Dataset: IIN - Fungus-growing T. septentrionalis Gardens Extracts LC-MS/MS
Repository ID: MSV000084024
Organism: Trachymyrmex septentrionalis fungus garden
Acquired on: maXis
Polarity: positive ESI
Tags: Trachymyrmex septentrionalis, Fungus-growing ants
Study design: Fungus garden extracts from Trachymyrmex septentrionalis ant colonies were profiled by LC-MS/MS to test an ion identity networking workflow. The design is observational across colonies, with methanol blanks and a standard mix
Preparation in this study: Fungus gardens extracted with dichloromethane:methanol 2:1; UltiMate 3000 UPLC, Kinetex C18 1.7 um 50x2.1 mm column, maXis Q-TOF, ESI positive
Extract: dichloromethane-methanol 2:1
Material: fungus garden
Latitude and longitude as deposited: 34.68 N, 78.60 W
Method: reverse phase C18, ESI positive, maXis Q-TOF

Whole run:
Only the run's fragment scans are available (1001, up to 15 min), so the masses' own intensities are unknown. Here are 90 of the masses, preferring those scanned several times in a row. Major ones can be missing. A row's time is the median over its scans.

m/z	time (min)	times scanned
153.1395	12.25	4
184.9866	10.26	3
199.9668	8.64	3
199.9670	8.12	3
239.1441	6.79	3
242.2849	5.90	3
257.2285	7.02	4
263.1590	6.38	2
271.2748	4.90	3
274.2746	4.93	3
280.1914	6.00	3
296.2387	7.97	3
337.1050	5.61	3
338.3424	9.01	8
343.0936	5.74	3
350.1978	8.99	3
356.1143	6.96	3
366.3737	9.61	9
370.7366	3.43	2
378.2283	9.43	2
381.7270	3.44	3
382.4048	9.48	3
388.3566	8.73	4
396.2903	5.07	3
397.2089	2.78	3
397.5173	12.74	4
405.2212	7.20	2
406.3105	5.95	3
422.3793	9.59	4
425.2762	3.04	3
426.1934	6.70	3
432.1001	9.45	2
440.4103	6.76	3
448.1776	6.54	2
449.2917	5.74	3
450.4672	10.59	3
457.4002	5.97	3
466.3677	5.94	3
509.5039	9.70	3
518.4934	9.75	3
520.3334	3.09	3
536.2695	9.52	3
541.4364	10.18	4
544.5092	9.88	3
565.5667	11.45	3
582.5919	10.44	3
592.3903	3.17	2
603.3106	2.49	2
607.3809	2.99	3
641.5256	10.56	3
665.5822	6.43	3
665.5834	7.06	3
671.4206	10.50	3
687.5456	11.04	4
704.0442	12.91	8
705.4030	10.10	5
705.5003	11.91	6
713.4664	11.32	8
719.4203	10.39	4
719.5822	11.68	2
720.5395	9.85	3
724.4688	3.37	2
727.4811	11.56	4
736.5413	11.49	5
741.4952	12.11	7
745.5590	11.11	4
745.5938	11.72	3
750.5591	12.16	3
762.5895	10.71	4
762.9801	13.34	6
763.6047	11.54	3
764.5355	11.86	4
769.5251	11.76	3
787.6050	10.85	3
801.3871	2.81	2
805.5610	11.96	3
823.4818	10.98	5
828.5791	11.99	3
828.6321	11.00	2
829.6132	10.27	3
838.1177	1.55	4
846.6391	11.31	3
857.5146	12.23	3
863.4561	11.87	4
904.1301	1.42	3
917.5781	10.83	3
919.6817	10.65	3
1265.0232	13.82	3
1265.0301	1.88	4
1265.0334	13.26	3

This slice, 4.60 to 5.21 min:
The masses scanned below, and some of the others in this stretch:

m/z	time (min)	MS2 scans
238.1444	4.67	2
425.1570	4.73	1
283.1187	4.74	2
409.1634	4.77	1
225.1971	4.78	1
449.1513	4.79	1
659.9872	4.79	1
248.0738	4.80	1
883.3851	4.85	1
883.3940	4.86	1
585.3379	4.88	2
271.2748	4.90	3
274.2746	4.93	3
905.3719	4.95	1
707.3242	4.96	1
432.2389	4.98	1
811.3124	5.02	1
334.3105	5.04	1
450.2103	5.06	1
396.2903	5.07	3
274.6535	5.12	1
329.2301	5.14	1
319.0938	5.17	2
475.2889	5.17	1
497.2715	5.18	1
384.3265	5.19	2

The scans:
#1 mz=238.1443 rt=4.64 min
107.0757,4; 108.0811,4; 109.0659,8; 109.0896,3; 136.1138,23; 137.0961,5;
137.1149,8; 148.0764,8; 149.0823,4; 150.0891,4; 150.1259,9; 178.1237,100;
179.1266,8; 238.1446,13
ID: C13H20NO3+; most likely C13H19NO3 as [M+H]+. No structure assigned.
Fragment ions:
  109.0659 C7H9O+
  137.0961 C9H13O+
  148.0764 C9H10NO+
  178.1237 C11H16NO+
  238.1446 C13H20NO3+ precursor

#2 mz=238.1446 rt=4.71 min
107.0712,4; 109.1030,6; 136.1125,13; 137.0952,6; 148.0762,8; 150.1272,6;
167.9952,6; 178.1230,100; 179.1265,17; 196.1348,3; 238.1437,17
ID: C13H20NO3+; most likely C13H19NO3 as [M+H]+. No structure assigned.
Fragment ions:
  107.0712 C4H11O3+
  136.1125 C9H14N+
  137.0952 C9H13O+
  148.0762 C9H10NO+
  150.1272 C10H16N+
  178.1230 C11H16NO+
  238.1437 C13H20NO3+ precursor

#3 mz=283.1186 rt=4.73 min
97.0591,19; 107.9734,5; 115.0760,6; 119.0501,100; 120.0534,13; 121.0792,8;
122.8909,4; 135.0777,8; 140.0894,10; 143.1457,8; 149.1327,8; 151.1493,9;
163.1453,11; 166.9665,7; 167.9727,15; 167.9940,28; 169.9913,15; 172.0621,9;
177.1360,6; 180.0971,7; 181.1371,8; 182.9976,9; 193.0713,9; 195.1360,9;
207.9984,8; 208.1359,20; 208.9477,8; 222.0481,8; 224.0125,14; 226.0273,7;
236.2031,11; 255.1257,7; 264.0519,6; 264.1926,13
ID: Fragments with one fitting formula: 149.1327 C11H17+. No formula scored well. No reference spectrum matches.

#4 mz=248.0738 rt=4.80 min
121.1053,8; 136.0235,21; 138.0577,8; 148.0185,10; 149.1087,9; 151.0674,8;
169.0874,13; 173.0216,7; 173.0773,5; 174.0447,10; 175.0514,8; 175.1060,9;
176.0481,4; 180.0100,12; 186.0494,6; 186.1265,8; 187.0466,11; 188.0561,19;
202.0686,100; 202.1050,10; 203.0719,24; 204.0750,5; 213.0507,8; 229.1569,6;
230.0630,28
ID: Best ion formula, uncertain: C13H14NO2S+.
Candidates for C13H13NO2S [M+H]+, with the chance of each:
  2-(4-methylquinolin-2-yl)sulfanylpropanoic acid, Cc1cc(SC(C)C(=O)O)nc2ccccc12: 0.15
  other: 0.85
Fragment ions:
  180.0100 C8H6NO2S+
  202.0686 C12H12NS+
  230.0630 C13H12NOS+

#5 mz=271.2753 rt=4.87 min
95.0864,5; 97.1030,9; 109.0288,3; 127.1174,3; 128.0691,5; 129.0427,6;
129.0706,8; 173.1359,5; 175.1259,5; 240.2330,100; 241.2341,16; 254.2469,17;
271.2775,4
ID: Tentatively putrescine-C12:0, CCCCCCCCCCCC(=O)NCCCCN or a related isomer (C16H34N2O, [M+H]+). A better scan would help confirm this.
Fragment ions:
  95.0864 C7H11+
  240.2330 C15H30NO+
  254.2469 C16H32NO+

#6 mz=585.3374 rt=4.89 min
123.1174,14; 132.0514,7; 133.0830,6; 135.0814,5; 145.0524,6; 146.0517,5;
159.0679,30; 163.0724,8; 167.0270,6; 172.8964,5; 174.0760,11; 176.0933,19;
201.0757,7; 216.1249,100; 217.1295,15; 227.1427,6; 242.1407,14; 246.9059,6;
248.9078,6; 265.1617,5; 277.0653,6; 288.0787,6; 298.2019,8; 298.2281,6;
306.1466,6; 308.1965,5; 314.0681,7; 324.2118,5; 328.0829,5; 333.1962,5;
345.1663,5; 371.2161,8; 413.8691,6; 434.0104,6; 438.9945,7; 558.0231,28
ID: Fragments with one fitting formula: 135.0814 C9H11O+, 123.1174 C9H15+. No formula scored well. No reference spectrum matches.

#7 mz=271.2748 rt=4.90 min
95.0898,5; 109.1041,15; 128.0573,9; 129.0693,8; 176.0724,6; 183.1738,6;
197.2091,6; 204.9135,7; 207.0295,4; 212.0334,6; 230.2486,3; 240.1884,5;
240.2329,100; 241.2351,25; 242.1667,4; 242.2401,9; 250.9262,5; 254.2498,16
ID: Tentatively putrescine-C12:0, CCCCCCCCCCCC(=O)NCCCCN or a related isomer (C16H34N2O, [M+H]+). A better scan would help confirm this.
Fragment ions:
  183.1738 C12H23O+
  240.2329 C15H30NO+
  254.2498 C16H32NO+

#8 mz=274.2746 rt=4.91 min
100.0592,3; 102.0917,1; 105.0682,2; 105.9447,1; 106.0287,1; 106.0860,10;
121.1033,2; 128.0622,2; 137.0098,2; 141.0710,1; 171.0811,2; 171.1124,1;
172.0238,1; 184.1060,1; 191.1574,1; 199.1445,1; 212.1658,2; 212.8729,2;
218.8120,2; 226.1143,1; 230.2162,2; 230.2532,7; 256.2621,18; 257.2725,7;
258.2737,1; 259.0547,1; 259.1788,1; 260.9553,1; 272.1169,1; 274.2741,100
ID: C16H36NO2+; most likely C16H35NO2 as [M+H]+. No structure assigned.
Fragment ions:
  106.0860 C4H12NO2+
  256.2621 C16H34NO+
  274.2741 C16H36NO2+ precursor

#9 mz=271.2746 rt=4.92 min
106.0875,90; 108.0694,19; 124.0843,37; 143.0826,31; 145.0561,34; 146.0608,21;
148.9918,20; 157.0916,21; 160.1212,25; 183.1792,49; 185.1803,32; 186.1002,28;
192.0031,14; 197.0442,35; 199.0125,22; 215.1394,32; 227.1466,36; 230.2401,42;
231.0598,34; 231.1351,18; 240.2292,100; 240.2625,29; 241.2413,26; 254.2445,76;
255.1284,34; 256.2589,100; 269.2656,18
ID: The ion is C16H35N2O+. A better scan would help confirm this. Some main peaks are unassigned, so the spectrum may be mixed.

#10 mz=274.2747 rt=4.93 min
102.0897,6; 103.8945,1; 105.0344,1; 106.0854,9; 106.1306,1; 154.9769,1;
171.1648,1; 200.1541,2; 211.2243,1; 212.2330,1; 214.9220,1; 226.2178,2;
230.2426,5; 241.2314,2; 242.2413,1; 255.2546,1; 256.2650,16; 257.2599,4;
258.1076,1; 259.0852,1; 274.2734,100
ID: C16H36NO2+; most likely C16H35NO2 as [M+H]+. No structure assigned. A better scan would help confirm this.
Candidates for C16H35NO2 [M+H]+, with the chance of each:
  Lauryldiethanolamine, CCCCCCCCCCCCN(CCO)CCO: 0.24
  other: 0.76
Fragment ions:
  106.0854 C4H12NO2+
  226.2178 C14H28NO+
  256.2650 C16H34NO+
  274.2734 C16H36NO2+ precursor

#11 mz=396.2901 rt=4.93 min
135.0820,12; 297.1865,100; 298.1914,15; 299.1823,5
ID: Best ion formula, uncertain: C26H38NO2+.
Fragment ions:
  297.1865 C20H25O2+

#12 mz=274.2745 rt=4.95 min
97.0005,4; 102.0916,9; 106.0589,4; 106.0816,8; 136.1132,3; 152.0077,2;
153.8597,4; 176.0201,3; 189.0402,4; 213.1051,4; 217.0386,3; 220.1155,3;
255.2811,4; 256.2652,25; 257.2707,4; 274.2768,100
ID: Losses from the precursor: H2O to 256.2652. No formula scored well. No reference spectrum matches.

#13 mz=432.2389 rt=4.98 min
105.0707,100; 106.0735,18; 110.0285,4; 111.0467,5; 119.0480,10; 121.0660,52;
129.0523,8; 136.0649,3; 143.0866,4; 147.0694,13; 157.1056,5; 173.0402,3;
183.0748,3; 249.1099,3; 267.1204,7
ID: C24H34NO6+; most likely C24H30O6 as [M+NH4]+. No structure assigned.
Fragment ions:
  105.0707 C8H9+
  119.0480 C8H7O+
  121.0660 C8H9O+
  267.1204 C14H19O5+

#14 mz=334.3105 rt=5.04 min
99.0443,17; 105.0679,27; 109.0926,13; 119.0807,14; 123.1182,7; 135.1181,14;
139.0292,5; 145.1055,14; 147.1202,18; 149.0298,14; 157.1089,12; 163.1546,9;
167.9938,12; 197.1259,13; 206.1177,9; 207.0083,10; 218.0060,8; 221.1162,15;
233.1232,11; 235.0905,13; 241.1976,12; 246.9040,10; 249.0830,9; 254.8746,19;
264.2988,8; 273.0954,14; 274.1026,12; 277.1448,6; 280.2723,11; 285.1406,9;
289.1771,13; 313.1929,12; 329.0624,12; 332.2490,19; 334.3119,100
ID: Fragments with one fitting formula: 135.1181 C10H15+, 119.0807 C4H11N2O2+. No formula scored well. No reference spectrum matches.

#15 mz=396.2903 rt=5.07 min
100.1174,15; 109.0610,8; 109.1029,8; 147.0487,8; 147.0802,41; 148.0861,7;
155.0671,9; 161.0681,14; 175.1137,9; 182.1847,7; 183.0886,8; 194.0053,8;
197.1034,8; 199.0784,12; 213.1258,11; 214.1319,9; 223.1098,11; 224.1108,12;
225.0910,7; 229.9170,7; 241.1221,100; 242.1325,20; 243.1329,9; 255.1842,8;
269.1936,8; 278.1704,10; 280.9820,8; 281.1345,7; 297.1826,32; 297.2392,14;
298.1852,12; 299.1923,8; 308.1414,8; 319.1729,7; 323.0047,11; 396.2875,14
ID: Best ion formula, uncertain: C26H38NO2+.
Fragment ions:
  147.0802 C10H11O+
  213.1258 C15H17O+
  223.1098 C16H15O+
  225.0910 C15H13O2+
  241.1221 C16H17O2+
  297.1826 C20H25O2+
  396.2875 C26H38NO2+ precursor

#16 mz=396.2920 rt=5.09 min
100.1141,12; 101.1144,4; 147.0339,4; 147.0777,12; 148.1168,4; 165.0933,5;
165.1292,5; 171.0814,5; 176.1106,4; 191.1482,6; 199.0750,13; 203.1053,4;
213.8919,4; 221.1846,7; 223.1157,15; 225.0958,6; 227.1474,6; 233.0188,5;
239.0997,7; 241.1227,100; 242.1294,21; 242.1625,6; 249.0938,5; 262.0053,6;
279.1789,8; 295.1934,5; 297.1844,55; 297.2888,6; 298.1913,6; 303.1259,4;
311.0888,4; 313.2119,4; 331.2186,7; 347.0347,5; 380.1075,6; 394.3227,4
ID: The ion is C26H38NO2+. A better scan would help confirm this.
Fragment ions:
  171.0814 C12H11O+
  199.0750 C13H11O2+
  203.1053 C13H15O2+
  241.1227 C16H17O2+
  297.1844 C20H25O2+

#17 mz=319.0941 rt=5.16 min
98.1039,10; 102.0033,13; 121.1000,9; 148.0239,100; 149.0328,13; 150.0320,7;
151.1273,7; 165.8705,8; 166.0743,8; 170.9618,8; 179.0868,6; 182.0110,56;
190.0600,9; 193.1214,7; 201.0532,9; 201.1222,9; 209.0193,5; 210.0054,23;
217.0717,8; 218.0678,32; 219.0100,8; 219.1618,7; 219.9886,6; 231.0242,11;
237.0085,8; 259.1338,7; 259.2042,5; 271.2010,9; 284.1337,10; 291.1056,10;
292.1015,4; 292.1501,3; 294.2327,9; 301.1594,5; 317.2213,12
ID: Best ion formula, uncertain: C18H16NaO4+. Another ion of the same compound would help confirm this. Some main peaks are unassigned, so the spectrum may be mixed.

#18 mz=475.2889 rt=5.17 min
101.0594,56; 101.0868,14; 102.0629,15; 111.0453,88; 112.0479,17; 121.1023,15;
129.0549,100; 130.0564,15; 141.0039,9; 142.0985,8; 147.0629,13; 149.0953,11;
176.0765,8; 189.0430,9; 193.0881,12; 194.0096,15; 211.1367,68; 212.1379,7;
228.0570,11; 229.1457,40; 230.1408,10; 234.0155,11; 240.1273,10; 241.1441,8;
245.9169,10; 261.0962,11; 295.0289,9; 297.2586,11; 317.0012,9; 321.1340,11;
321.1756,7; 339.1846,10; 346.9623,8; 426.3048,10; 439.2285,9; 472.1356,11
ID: Best ion formula, uncertain: C24H43O9+.
Candidates for C24H42O9 [M+H]+, with the chance of each:
  CCCCOC(=O)CCCCC(=O)OCCOCCOC(=O)CCCCC(=O)OCCCC: 0.38
  other: 0.62
Fragment ions:
  101.0594 C5H9O2+
  111.0453 C6H7O2+
  121.1023 C9H13+
  129.0549 C6H9O3+
  149.0953 C10H13O+
  241.1441 C13H21O4+
  261.0962 C11H17O7+
  297.2586 C22H33+

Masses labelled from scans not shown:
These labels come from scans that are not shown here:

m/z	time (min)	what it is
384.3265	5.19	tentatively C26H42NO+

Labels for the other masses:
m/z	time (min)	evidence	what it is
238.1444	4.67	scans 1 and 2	probably C13H19NO3 [M+H]+
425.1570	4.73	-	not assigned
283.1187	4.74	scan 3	not assigned
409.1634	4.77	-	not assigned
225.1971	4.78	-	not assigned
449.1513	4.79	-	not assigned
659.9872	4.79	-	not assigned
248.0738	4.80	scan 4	tentatively C13H14NO2S+
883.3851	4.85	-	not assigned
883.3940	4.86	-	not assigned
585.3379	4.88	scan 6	not assigned
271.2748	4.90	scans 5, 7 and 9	tentatively putrescine-C12:0 or an isomer, C16H34N2O [M+H]+
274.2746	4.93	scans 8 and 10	probably C16H35NO2 [M+H]+
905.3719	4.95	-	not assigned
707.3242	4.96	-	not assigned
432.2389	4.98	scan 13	probably C24H30O6 [M+NH4]+
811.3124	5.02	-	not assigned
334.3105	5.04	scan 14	not assigned
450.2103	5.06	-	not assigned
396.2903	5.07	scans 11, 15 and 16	tentatively C26H38NO2+
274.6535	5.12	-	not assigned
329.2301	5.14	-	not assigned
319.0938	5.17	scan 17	tentatively C18H16NaO4+ (the spectrum may be mixed)
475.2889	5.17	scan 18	tentatively C24H43O9+
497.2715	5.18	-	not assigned